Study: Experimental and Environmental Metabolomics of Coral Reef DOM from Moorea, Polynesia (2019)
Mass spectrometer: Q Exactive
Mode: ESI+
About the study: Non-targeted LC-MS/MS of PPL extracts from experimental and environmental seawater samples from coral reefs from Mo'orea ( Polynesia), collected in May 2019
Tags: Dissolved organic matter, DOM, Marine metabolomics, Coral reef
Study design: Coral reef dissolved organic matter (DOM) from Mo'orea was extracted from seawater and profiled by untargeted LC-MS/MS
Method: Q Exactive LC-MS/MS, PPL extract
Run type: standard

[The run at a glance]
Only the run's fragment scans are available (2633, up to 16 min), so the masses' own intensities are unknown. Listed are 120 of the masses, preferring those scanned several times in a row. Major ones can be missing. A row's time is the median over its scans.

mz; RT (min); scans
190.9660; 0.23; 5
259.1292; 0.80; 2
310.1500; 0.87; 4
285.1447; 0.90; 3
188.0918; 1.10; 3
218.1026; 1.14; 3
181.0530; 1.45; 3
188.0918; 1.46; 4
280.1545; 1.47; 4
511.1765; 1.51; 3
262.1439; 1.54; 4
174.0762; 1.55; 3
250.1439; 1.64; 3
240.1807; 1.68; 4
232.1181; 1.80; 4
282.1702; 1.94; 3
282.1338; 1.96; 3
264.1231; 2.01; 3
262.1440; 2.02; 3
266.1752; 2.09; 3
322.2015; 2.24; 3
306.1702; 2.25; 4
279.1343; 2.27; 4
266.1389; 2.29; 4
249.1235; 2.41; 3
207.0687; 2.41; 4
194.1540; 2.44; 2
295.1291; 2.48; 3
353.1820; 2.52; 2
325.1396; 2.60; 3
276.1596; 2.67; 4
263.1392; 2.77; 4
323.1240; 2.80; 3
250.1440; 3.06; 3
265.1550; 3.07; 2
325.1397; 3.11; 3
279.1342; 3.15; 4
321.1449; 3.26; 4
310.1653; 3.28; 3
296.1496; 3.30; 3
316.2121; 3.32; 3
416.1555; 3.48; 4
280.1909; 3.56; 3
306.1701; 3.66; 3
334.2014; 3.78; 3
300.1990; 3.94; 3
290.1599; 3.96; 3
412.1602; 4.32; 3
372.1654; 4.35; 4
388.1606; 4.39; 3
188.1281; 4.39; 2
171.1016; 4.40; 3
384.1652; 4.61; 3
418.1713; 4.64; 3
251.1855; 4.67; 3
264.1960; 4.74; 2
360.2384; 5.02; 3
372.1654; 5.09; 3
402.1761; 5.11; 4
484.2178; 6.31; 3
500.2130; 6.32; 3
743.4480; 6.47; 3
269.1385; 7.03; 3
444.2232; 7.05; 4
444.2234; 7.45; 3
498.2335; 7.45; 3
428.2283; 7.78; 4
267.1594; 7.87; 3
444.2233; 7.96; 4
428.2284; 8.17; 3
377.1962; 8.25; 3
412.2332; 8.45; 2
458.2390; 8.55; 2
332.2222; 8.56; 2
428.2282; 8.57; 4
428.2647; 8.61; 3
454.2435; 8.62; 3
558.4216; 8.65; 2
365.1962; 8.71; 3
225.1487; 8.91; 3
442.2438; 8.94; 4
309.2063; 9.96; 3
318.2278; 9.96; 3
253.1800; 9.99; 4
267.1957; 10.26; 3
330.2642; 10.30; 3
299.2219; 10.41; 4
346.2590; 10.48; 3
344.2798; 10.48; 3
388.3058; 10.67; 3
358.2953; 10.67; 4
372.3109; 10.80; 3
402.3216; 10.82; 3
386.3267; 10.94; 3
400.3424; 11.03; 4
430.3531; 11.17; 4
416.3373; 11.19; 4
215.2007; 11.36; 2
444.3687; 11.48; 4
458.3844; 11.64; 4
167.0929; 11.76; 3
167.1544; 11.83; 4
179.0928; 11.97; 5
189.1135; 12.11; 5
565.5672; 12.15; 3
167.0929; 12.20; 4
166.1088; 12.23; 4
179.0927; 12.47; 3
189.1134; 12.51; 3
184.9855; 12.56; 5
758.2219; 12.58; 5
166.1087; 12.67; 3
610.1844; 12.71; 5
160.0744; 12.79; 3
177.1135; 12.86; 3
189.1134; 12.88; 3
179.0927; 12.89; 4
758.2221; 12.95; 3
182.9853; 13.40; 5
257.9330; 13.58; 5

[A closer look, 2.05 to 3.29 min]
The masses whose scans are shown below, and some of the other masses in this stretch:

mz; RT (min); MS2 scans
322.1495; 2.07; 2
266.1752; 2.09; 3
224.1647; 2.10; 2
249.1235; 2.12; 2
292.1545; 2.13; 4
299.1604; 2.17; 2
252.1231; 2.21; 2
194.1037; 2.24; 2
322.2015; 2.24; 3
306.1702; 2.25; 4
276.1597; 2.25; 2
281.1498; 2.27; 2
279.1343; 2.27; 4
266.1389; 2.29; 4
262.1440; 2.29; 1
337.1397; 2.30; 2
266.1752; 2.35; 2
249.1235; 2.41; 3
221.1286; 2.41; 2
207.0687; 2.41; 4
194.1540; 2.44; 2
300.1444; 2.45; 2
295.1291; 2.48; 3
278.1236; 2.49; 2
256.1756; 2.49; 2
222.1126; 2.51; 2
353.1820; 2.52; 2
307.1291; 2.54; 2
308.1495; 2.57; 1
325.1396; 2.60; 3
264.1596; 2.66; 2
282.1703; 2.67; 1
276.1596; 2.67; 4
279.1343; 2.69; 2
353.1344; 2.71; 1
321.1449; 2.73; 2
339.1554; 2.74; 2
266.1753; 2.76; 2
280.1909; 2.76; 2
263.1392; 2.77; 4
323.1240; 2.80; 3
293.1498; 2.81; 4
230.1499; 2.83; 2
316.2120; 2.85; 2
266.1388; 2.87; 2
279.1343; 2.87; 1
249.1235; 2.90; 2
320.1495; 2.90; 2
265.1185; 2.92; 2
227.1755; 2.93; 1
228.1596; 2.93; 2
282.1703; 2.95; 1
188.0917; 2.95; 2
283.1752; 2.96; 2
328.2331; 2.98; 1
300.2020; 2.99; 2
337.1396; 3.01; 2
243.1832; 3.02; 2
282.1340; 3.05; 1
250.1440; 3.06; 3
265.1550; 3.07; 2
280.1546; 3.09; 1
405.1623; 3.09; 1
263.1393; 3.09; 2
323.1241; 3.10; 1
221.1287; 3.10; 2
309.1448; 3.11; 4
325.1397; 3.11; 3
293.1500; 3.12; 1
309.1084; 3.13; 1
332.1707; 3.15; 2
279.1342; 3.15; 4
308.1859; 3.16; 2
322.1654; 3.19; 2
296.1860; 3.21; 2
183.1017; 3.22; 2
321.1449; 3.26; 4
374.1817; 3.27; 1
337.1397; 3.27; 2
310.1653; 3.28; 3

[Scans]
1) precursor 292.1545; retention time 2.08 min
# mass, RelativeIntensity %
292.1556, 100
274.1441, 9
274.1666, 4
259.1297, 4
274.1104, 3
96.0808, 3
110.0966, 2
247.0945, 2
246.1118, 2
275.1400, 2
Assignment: Composition C16H22NO4+; not identified further. Estimated probability 0.94.
Peaks:
- 96.0808 = C6H10N+ (C10H12O4 lost)
- 110.0966 = C7H12N+ (C9H10O4 lost)
- 246.1118 = C14H16NO3+ (C2H6O lost)
- 274.1441 = C16H20NO3+ (H2O lost)
- 292.1556 = precursor

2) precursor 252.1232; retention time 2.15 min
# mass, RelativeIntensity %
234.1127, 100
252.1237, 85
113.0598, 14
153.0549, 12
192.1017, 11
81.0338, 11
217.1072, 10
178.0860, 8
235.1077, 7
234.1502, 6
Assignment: Composition C13H18NO4+; not identified further. Estimated probability 1.00.
Peaks:
- 81.0338 = C5H5O+ (C8H13NO3 lost)
- 113.0598 = C6H9O2+ (C7H9NO2 lost)
- 153.0549 = C8H9O3+ (C5H9NO lost)
- 178.0860 = C10H12NO2+ (C3H6O2 lost)
- 192.1017 = C11H14NO2+ (C2H4O2 lost)
- 234.1127 = C13H16NO3+ (H2O lost)
- 252.1237 = precursor

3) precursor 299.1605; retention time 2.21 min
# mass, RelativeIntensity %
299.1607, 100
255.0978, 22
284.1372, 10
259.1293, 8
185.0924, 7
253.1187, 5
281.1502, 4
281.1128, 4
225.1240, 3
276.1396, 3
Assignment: Ion C14H23N2O5+, likely [M+H]+ of C14H22N2O5; structure open. Estimated probability 0.71.
Peaks:
- 185.0924 = C8H13N2O3+ (C6H10O2 lost)
- 225.1240 = C11H17N2O3+ (C3H6O2 lost)
- 253.1187 = C12H17N2O4+ (C2H6O lost)
- 255.0978 = C11H15N2O5+ (C3H8 lost)
- 259.1293 = C11H19N2O5+ (C3H4 lost)
- 281.1502 = C14H21N2O4+ (H2O lost)
- 284.1372 = C13H20N2O5+•
- 299.1607 = precursor

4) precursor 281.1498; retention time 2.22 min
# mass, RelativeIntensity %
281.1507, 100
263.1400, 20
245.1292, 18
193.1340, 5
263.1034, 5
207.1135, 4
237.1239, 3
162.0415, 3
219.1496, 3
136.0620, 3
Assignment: Composition C14H21N2O4+; not identified further. Estimated probability 0.97.
Peaks:
- 193.1340 = C11H17N2O+ (C3H4O3 lost)
- 207.1135 = C11H15N2O2+ (C3H6O2 lost)
- 219.1496 = C13H19N2O+ (CH2O3 lost)
- 237.1239 = C12H17N2O3+ (C2H4O lost)
- 245.1292 = C14H17N2O2+ (2 H2O lost)
- 263.1400 = C14H19N2O3+ (H2O lost)
- 281.1507 = precursor

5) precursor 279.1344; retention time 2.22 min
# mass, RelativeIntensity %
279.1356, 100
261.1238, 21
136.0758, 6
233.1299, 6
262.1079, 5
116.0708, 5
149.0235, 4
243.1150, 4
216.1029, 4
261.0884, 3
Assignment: Composition C14H19N2O4+; not identified further. Estimated probability 0.91.
Peaks:
- 116.0708 = C5H10NO2+ (C9H9NO2 lost)
- 136.0758 = C8H10NO+ (C6H9NO3 lost)
- 149.0235 = C8H5O3+ (C6H14N2O lost)
- 216.1029 = C13H14NO2+ (CH5NO2 lost)
- 261.1238 = C14H17N2O3+ (H2O lost)
- 262.1079 = C14H16NO4+ (NH3 lost)
- 279.1356 = precursor

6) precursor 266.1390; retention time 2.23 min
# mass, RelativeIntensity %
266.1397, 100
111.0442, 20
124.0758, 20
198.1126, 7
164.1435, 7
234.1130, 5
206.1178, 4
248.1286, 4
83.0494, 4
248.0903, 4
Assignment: Composition C14H20NO4+; not identified further. Estimated probability 0.99.
Peaks:
- 83.0494 = C5H7O+ (C9H13NO3 lost)
- 111.0442 = C6H7O2+ (C8H13NO2 lost)
- 124.0758 = C7H10NO+ (C7H10O3 lost)
- 164.1435 = C11H18N+ (C3H2O4 lost)
- 198.1126 = C10H16NO3+ (C4H4O lost)
- 206.1178 = C12H16NO2+ (C2H4O2 lost)
- 234.1130 = C13H16NO3+ (CH4O lost)
- 248.1286 = C14H18NO3+ (H2O lost)
- 266.1397 = precursor

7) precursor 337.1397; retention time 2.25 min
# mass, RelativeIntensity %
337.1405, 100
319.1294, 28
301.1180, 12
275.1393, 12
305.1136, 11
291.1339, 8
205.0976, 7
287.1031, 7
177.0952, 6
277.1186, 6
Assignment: Ion C16H21N2O6+, likely [M+H]+ of C16H20N2O6; structure open. Estimated probability 0.75.
Peaks:
- 205.0976 = C11H13N2O2+ (C5H8O4 lost)
- 275.1393 = C15H19N2O3+ (CH2O3 lost)
- 277.1186 = C14H17N2O4+ (C2H4O2 lost)
- 287.1031 = C15H15N2O4+
- 291.1339 = C15H19N2O4+ (CH2O2 lost)
- 301.1180 = C16H17N2O4+ (2 H2O lost)
- 305.1136 = C15H17N2O5+ (CH4O lost)
- 319.1294 = C16H19N2O5+ (H2O lost)
- 337.1405 = precursor

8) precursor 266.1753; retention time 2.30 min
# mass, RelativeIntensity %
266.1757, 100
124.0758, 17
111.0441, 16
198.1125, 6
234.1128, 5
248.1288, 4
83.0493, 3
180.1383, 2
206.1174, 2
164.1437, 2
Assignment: Composition C15H24NO3+; not identified further. Estimated probability 0.99.
Peaks:
- 83.0493 = C5H7O+ (C10H17NO2 lost)
- 111.0441 = C6H7O2+ (C9H17NO lost)
- 124.0758 = C7H10NO+ (C8H14O2 lost)
- 164.1437 = C11H18N+ (C4H6O3 lost)
- 180.1383 = C11H18NO+ (C4H6O2 lost)
- 198.1125 = C10H16NO3+ (C5H8 lost)
- 206.1174 = C12H16NO2+ (C3H8O lost)
- 266.1757 = precursor

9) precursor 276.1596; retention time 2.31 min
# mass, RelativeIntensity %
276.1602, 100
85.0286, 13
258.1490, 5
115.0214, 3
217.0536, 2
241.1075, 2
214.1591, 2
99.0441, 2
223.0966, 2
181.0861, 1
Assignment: Composition C16H22NO3+; not identified further. Estimated probability 0.98.
Peaks:
- 85.0286 = C4H5O2+ (C12H17NO lost)
- 99.0441 = C5H7O2+ (C11H15NO lost)
- 181.0861 = C10H13O3+ (C6H9N lost)
- 214.1591 = C15H20N+ (CH2O3 lost)
- 258.1490 = C16H20NO2+ (H2O lost)
- 276.1602 = precursor
Possible structures for C16H21NO3 [M+H]+ (probability):
- Annotine, CC12CC34C5CCCN3CC=CC4(O)C1CC5OC2=O 0.11
- O=C1CC2=C(CCCN3CCC4=CCC(O)CC423)CO1 0.04
- C=C(CN1CCC(c2ccc(CO)cc2)CC1)C(=O)O 0.03
- other 0.82

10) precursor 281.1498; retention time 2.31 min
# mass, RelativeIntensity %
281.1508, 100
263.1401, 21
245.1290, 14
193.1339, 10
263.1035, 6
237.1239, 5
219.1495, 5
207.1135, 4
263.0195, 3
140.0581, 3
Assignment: Composition C14H21N2O4+; not identified further. Estimated probability 0.97.
Peaks:
- 140.0581 = C6H8N2O2+•
- 193.1339 = C11H17N2O+ (C3H4O3 lost)
- 207.1135 = C11H15N2O2+ (C3H6O2 lost)
- 219.1495 = C13H19N2O+ (CH2O3 lost)
- 237.1239 = C12H17N2O3+ (C2H4O lost)
- 245.1290 = C14H17N2O2+ (2 H2O lost)
- 263.1401 = C14H19N2O3+ (H2O lost)
- 281.1508 = precursor

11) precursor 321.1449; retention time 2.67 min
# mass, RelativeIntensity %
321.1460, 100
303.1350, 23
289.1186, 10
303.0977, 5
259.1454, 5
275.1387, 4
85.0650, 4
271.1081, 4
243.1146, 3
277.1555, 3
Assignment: Composition C16H21N2O5+; not identified further. Estimated probability 1.00.
Peaks:
- 85.0650 = C5H9O+
- 259.1454 = C15H19N2O2+ (CH2O3 lost)
- 271.1081 = C15H15N2O3+
- 275.1387 = C15H19N2O3+ (CH2O2 lost)
- 277.1555 = C15H21N2O3+ (CO2 lost)
- 289.1186 = C15H17N2O4+ (CH4O lost)
- 303.1350 = C16H19N2O4+ (H2O lost)
- 321.1460 = precursor

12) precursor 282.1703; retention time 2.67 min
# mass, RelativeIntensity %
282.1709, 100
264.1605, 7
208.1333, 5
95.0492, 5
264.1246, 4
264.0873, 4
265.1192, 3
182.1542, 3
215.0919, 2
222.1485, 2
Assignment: Composition C15H24NO4+; not identified further. Estimated probability 0.99.
Peaks:
- 95.0492 = C6H7O+ (C9H17NO3 lost)
- 182.1542 = C11H20NO+ (C4H4O3 lost)
- 208.1333 = C12H18NO2+ (C3H6O2 lost)
- 222.1485 = C13H20NO2+ (C2H4O2 lost)
- 264.1605 = C15H22NO3+ (H2O lost)
- 282.1709 = precursor

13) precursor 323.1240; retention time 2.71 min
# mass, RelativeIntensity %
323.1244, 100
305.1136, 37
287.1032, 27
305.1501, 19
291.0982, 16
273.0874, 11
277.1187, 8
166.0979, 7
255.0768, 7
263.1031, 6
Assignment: Composition C15H19N2O6+; not identified further. Estimated probability 0.99.
Peaks:
- 255.0768 = C14H11N2O3+
- 263.1031 = C13H15N2O4+ (C2H4O2 lost)
- 273.0874 = C14H13N2O4+
- 277.1187 = C14H17N2O4+ (CH2O2 lost)
- 287.1032 = C15H15N2O4+ (2 H2O lost)
- 291.0982 = C14H15N2O5+ (CH4O lost)
- 305.1136 = C15H17N2O5+ (H2O lost)
- 323.1244 = precursor

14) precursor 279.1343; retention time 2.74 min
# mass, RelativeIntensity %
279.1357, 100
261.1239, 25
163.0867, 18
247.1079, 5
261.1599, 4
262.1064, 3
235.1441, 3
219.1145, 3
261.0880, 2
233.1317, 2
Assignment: Composition C14H19N2O4+; not identified further. Estimated probability 0.95.
Peaks:
- 163.0867 = C9H11N2O+ (C5H8O3 lost)
- 235.1441 = C13H19N2O2+ (CO2 lost)
- 247.1079 = C13H15N2O3+ (CH4O lost)
- 261.1239 = C14H17N2O3+ (H2O lost)
- 279.1357 = precursor

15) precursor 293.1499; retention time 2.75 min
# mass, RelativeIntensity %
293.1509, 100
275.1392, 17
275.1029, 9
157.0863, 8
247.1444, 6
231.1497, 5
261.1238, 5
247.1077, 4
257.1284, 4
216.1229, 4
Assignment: Composition C15H21N2O4+; not identified further. Estimated probability 1.00.
Peaks:
- 157.0863 = C8H13O3+ (C7H8N2O lost)
- 216.1229 = C10H18NO4+ (C5H3N lost)
- 231.1497 = C14H19N2O+ (CH2O3 lost)
- 247.1077 = C13H15N2O3+ (C2H6O lost)
- 247.1444 = C14H19N2O2+ (CH2O2 lost)
- 257.1284 = C15H17N2O2+ (2 H2O lost)
- 261.1238 = C14H17N2O3+ (CH4O lost)
- 275.1392 = C15H19N2O3+ (H2O lost)
- 293.1509 = precursor

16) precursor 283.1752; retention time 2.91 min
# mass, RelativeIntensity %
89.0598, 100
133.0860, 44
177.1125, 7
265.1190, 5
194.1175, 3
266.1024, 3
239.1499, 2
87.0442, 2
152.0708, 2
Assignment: [M+H]+ of Hexaethylene glycol (C12H26O7); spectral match. OCCOCCOCCOCCOCCOCCO.
Peaks:
- 87.0442 = C4H7O2+
- 89.0598 = C4H9O2+ from *CCOCCO
- 133.0860 = C6H13O3+ from *CCOCCOCCO
- 177.1125 = C8H17O4+ from *CCOCCOCCOCCO
- 239.1499 = C10H23O6+ (C2H4O lost)

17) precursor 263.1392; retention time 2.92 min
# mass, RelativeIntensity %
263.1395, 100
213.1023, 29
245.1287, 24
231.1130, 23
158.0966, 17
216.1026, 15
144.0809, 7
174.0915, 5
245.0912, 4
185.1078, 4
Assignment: Composition C14H19N2O3+; not identified further. Estimated probability 1.00.
Peaks:
- 144.0809 = C10H10N+ (C4H9NO3 lost)
- 158.0966 = C11H12N+ (C3H7NO3 lost)
- 174.0915 = C11H12NO+ (C3H7NO2 lost)
- 185.1078 = C12H13N2+ (C2H6O3 lost)
- 213.1023 = C13H13N2O+
- 216.1026 = C13H14NO2+ (CH5NO lost)
- 231.1130 = C13H15N2O2+ (CH4O lost)
- 245.1287 = C14H17N2O2+ (H2O lost)
- 263.1395 = precursor

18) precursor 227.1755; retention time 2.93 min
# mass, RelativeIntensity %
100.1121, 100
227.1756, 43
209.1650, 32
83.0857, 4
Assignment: Composition C12H23N2O2+; not identified further. Estimated probability 1.00.
Peaks:
- 83.0857 = C6H11+ (C6H12N2O2 lost)
- 100.1121 = C6H14N+ (C6H9NO2 lost)
- 209.1650 = C12H21N2O+ (H2O lost)
- 227.1756 = precursor

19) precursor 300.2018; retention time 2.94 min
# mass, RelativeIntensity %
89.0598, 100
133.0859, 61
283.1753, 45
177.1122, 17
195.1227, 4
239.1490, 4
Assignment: Comes out with scan 16, and together they fit one molecule, C12H26O7, as [M+H]+ there and [M+NH4]+ here. C12H26O7, seen as [M+NH4]+; assigned to Hexaethylene glycol, OCCOCCOCCOCCOCCOCCO. Estimated probability 0.95. Likely class: Organooxygen compounds.
Peaks:
- 89.0598 = C4H9O2+ from *CCOCCO
- 133.0859 = C6H13O3+ from *CCOCCOCCO
- 283.1753 = C12H27O7+ (NH3 lost)
Possible structures for C12H26O7 [M+NH4]+ (probability):
- Hexaethylene glycol, OCCOCCOCCOCCOCCOCCO 0.95
- other 0.05

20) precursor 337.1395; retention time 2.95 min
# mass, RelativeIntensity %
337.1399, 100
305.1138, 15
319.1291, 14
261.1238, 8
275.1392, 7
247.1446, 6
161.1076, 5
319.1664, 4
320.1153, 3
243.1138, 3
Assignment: Composition C16H21N2O6+; not identified further. Estimated probability 1.00.
Peaks:
- 161.1076 = C10H13N2+ (C6H8O6 lost)
- 243.1138 = C14H15N2O2+ (C2H6O4 lost)
- 247.1446 = C14H19N2O2+ (C2H2O4 lost)
- 261.1238 = C14H17N2O3+ (C2H4O3 lost)
- 275.1392 = C15H19N2O3+ (CH2O3 lost)
- 305.1138 = C15H17N2O5+ (CH4O lost)
- 319.1291 = C16H19N2O5+ (H2O lost)
- 337.1399 = precursor

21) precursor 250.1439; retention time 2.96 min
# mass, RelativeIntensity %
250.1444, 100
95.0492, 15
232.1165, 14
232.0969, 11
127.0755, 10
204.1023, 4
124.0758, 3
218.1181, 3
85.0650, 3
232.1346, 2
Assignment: Composition C14H20NO3+; not identified further. Estimated probability 0.99.
Peaks:
- 85.0650 = C5H9O+ (C9H11NO2 lost)
- 95.0492 = C6H7O+ (C8H13NO2 lost)
- 124.0758 = C7H10NO+ (C7H10O2 lost)
- 127.0755 = C7H11O2+ (C7H9NO lost)
- 204.1023 = C12H14NO2+ (C2H6O lost)
- 218.1181 = C13H16NO2+ (CH4O lost)
- 250.1444 = precursor

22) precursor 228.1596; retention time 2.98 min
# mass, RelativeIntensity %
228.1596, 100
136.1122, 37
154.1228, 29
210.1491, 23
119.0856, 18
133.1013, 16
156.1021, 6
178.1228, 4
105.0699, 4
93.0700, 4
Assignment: Ion C12H22NO3+, likely [M+H]+ of C12H21NO3; structure open. Estimated probability 0.94.
Peaks:
- 93.0700 = C7H9+ (C5H13NO3 lost)
- 105.0699 = C8H9+
- 119.0856 = C9H11+
- 133.1013 = C10H13+
- 136.1122 = C9H14N+ (C3H8O3 lost)
- 154.1228 = C9H16NO+ (C3H6O2 lost)
- 156.1021 = C8H14NO2+ (C4H8O lost)
- 178.1228 = C11H16NO+
- 210.1491 = C12H20NO2+ (H2O lost)
- 228.1596 = precursor

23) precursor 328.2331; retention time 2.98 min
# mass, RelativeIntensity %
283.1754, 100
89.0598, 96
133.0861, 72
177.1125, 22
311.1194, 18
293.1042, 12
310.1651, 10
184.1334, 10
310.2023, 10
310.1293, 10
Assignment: Ion C14H34NO7+, likely [M+NH4]+ of C14H30O7; structure open. Estimated probability 0.95. Likely class: Organooxygen compounds.
Peaks:
- 89.0598 = C4H9O2+
- 133.0861 = C6H13O3+
- 177.1125 = C8H17O4+
- 283.1754 = C12H27O7+ (C2H7N lost)

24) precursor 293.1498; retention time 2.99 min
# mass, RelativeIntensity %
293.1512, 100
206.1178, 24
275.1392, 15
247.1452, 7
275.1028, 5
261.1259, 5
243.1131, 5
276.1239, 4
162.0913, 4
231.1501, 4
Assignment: Composition C15H21N2O4+; not identified further. Estimated probability 0.99.
Peaks:
- 162.0913 = C10H12NO+ (C5H9NO3 lost)
- 206.1178 = C12H16NO2+ (C3H5NO2 lost)
- 231.1501 = C14H19N2O+ (CH2O3 lost)
- 243.1131 = C14H15N2O2+
- 247.1452 = C14H19N2O2+ (CH2O2 lost)
- 275.1392 = C15H19N2O3+ (H2O lost)
- 276.1239 = C15H18NO4+ (NH3 lost)
- 293.1512 = precursor
Possible structures for C15H20N2O4 [M+H]+ (probability):
- Epiderstatin, CC1CC(C)C(O)=NC1=CC(=O)CC1CC(=O)N=C(O)C1 0.06
- Bripiodionen, CC(C)C1OC(=C2C(=O)C(CC(N)=O)N=C2O)C=CC1C 0.05
- other 0.89

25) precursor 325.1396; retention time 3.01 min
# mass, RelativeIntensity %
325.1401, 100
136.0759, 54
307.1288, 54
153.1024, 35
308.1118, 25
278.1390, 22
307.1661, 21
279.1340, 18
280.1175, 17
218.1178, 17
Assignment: Composition C15H21N2O6+; not identified further. Estimated probability 0.99.
Peaks:
- 136.0759 = C8H10NO+ (C7H11NO5 lost)
- 153.1024 = C8H13N2O+ (C7H8O5 lost)
- 218.1178 = C13H16NO2+ (C2H5NO4 lost)
- 279.1340 = C14H19N2O4+ (CH2O2 lost)
- 280.1175 = C14H18NO5+ (CH3NO lost)
- 307.1288 = C15H19N2O5+ (H2O lost)
- 325.1401 = precursor

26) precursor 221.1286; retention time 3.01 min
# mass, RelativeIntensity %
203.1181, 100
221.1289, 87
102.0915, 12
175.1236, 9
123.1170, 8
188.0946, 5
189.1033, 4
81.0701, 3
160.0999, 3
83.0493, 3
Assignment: Ion C12H17N2O2+, likely [M+H]+ of C12H16N2O2; structure open. Estimated probability 0.78.
Peaks:
- 102.0915 = C5H12NO+ (C7H5NO lost)
- 123.1170 = C9H15+ (C3H2N2O2 lost)
- 175.1236 = C11H15N2+ (CH2O2 lost)
- 189.1033 = C11H13N2O+ (CH4O lost)
- 203.1181 = C12H15N2O+ (H2O lost)
- 221.1289 = precursor

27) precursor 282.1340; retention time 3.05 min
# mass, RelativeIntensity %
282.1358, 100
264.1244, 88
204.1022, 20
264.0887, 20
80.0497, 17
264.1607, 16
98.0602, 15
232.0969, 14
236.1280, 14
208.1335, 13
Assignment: Ion C14H20NO5+, likely [M+H]+ of C14H19NO5; structure open.

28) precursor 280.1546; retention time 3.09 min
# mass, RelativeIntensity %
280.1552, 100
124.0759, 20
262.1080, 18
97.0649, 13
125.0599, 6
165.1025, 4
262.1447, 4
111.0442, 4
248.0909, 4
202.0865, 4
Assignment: Composition C15H22NO4+; not identified further. Estimated probability 0.99.
Peaks:
- 97.0649 = C6H9O+ (C9H13NO3 lost)
- 111.0442 = C6H7O2+ (C9H15NO2 lost)
- 124.0759 = C7H10NO+ (C8H12O3 lost)
- 125.0599 = C7H9O2+ (C8H13NO2 lost)
- 202.0865 = C12H12NO2+
- 262.1447 = C15H20NO3+ (H2O lost)
- 280.1552 = precursor

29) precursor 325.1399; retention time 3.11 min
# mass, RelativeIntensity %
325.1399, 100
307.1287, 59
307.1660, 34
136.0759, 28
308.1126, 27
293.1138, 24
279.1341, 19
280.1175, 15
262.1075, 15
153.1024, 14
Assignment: Ion C15H21N2O6+, likely [M+H]+ of C15H20N2O6; structure open. Estimated probability 0.96. Likely class: Carboxylic acids and derivatives.
Peaks:
- 136.0759 = C8H10NO+ (C7H11NO5 lost)
- 153.1024 = C8H13N2O+ (C7H8O5 lost)
- 262.1075 = C14H16NO4+ (CH5NO2 lost)
- 279.1341 = C14H19N2O4+ (CH2O2 lost)
- 280.1175 = C14H18NO5+ (CH3NO lost)
- 293.1138 = C14H17N2O5+ (CH4O lost)
- 307.1287 = C15H19N2O5+ (H2O lost)
- 308.1126 = C15H18NO6+ (NH3 lost)
- 325.1399 = precursor

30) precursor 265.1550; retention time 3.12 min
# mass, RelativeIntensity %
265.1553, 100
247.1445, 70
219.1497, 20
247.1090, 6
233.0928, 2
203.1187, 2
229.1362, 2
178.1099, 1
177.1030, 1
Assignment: Composition C14H21N2O3+; not identified further. Estimated probability 1.00.
Peaks:
- 219.1497 = C13H19N2O+ (CH2O2 lost)
- 247.1445 = C14H19N2O2+ (H2O lost)
- 265.1553 = precursor

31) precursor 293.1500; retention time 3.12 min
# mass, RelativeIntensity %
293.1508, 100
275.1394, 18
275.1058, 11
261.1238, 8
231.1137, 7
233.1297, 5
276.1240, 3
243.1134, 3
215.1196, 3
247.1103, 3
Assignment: Composition C15H21N2O4+; not identified further. May be an in-source fragment. Estimated probability 0.99.
Peaks:
- 231.1137 = C13H15N2O2+ (C2H6O2 lost)
- 243.1134 = C14H15N2O2+
- 261.1238 = C14H17N2O3+ (CH4O lost)
- 275.1394 = C15H19N2O3+ (H2O lost)
- 276.1240 = C15H18NO4+ (NH3 lost)
- 293.1508 = precursor

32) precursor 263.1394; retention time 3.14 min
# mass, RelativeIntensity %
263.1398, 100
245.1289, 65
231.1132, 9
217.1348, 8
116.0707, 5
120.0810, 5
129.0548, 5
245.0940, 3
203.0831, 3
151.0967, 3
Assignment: Composition C14H19N2O3+; not identified further. May be an in-source fragment. Estimated probability 1.00.
Peaks:
- 116.0707 = C5H10NO2+ (C9H9NO lost)
- 120.0810 = C8H10N+ (C6H9NO3 lost)
- 129.0548 = C6H9O3+ (C8H10N2 lost)
- 231.1132 = C13H15N2O2+ (CH4O lost)
- 245.1289 = C14H17N2O2+ (H2O lost)
- 263.1398 = precursor

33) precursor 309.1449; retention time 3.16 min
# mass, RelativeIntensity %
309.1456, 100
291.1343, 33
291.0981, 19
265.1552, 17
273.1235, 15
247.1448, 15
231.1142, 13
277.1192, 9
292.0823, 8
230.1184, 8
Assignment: Composition C15H21N2O5+; not identified further. Estimated probability 0.99.
Peaks:
- 230.1184 = C14H16NO2+ (CH5NO3 lost)
- 247.1448 = C14H19N2O2+ (CH2O3 lost)
- 265.1552 = C14H21N2O3+ (CO2 lost)
- 273.1235 = C15H17N2O3+ (2 H2O lost)
- 277.1192 = C14H17N2O4+ (CH4O lost)
- 291.1343 = C15H19N2O4+ (H2O lost)
- 309.1456 = precursor

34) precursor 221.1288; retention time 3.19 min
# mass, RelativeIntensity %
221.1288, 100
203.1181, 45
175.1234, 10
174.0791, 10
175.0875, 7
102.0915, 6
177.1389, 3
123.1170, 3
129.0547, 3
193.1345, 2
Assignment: Ion C12H17N2O2+, likely [M+H]+ of C12H16N2O2; structure open. Estimated probability 0.87.
Peaks:
- 102.0915 = C5H12NO+ (C7H5NO lost)
- 123.1170 = C9H15+ (C3H2N2O2 lost)
- 174.0791 = C10H10N2O+•
- 175.0875 = C10H11N2O+ (C2H6O lost)
- 175.1234 = C11H15N2+ (CH2O2 lost)
- 177.1389 = C11H17N2+ (CO2 lost)
- 193.1345 = C11H17N2O+ (CO lost)
- 203.1181 = C12H15N2O+ (H2O lost)
- 221.1288 = precursor

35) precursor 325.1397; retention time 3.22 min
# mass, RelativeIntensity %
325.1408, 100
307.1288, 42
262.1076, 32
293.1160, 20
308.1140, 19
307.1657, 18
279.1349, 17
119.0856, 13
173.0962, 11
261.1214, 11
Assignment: Composition C15H21N2O6+; not identified further. Estimated probability 0.99.
Peaks:
- 119.0856 = C9H11+
- 173.0962 = C12H13O+ (C3H8N2O5 lost)
- 262.1076 = C14H16NO4+ (CH5NO2 lost)
- 279.1349 = C14H19N2O4+ (CH2O2 lost)
- 307.1288 = C15H19N2O5+ (H2O lost)
- 308.1140 = C15H18NO6+ (NH3 lost)
- 325.1408 = precursor

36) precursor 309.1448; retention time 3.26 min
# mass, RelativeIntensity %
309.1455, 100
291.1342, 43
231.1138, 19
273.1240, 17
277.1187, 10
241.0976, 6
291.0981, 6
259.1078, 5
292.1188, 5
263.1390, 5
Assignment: Composition C15H21N2O5+; not identified further. Estimated probability 1.00.
Peaks:
- 231.1138 = C13H15N2O2+ (C2H6O3 lost)
- 241.0976 = C14H13N2O2+
- 259.1078 = C14H15N2O3+
- 263.1390 = C14H19N2O3+ (CH2O2 lost)
- 273.1240 = C15H17N2O3+ (2 H2O lost)
- 277.1187 = C14H17N2O4+ (CH4O lost)
- 291.1342 = C15H19N2O4+ (H2O lost)
- 292.1188 = C15H18NO5+ (NH3 lost)
- 309.1455 = precursor

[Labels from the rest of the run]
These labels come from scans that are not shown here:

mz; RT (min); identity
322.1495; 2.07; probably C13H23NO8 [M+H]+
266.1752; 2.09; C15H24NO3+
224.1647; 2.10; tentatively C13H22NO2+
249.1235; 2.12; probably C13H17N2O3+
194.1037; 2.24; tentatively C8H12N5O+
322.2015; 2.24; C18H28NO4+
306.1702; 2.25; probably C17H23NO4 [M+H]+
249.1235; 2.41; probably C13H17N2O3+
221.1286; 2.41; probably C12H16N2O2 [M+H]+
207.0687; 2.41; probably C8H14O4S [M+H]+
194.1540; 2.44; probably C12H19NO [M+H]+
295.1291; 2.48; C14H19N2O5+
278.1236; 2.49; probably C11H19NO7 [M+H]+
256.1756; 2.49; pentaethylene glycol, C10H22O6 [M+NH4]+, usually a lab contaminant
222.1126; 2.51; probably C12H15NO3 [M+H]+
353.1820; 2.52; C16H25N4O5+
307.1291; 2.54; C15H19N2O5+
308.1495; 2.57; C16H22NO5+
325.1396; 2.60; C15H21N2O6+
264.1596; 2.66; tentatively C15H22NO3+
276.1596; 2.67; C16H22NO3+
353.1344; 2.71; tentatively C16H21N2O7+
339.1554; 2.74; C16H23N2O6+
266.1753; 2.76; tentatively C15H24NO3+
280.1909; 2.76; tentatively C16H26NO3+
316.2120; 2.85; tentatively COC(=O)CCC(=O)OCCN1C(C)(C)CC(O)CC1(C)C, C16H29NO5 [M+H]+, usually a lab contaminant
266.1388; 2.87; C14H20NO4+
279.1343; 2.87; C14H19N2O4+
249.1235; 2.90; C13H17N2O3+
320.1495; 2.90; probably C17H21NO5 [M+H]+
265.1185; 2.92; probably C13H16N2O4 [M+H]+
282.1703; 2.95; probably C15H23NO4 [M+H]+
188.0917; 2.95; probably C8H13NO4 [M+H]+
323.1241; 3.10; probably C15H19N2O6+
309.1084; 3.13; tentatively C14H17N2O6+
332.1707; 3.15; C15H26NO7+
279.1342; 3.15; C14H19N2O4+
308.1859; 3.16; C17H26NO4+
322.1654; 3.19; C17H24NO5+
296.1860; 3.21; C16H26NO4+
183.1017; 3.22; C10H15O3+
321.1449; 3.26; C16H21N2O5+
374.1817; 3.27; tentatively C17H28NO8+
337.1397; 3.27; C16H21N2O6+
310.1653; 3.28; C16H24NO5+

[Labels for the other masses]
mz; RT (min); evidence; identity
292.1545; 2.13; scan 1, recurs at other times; C16H22NO4+ (perhaps background, or a peak's tail)
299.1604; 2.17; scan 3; probably C14H22N2O5 [M+H]+
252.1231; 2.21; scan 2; C13H18NO4+
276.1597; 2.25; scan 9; C16H22NO3+
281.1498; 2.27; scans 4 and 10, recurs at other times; C14H21N2O4+ (perhaps background, or a peak's tail)
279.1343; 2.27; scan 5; C14H19N2O4+
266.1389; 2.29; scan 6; C14H20NO4+
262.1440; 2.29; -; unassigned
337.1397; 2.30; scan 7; probably C16H20N2O6 [M+H]+
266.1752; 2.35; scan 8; C15H24NO3+
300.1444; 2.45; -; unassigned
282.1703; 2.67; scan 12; C15H24NO4+
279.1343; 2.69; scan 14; C14H19N2O4+
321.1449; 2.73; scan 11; C16H21N2O5+
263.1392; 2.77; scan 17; C14H19N2O3+
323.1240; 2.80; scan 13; C15H19N2O6+
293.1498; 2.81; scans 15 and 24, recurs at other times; C15H21N2O4+ (perhaps background, or a peak's tail)
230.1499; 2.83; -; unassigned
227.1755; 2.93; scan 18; C12H23N2O2+
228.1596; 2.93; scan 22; probably C12H21NO3 [M+H]+
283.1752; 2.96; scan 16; putatively Hexaethylene glycol, C12H26O7 [M+H]+, usually a lab contaminant
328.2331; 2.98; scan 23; probably C14H30O7 [M+NH4]+
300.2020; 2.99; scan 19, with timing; probably [M+NH4]+ of the molecule that gives 283.1752 (putatively Hexaethylene glycol), usually a lab contaminant
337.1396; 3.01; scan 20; C16H21N2O6+
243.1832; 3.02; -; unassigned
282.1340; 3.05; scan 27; probably C14H19NO5 [M+H]+
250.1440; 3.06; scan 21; C14H20NO3+
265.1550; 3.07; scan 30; C14H21N2O3+
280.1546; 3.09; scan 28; C15H22NO4+
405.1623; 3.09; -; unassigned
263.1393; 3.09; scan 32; C14H19N2O3+
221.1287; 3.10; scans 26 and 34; probably C12H16N2O2 [M+H]+
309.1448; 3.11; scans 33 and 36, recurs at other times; C15H21N2O5+ (perhaps background, or a peak's tail)
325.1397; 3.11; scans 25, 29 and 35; probably C15H20N2O6 [M+H]+
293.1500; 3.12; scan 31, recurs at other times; C15H21N2O4+ (perhaps background, or a peak's tail)

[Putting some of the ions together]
- At 2.96 min, 2 masses probably come from one molecule, putatively Hexaethylene glycol (C12H26O7), usually a lab contaminant: 283.1752 [M+H]+ and 300.2020 [M+NH4]+.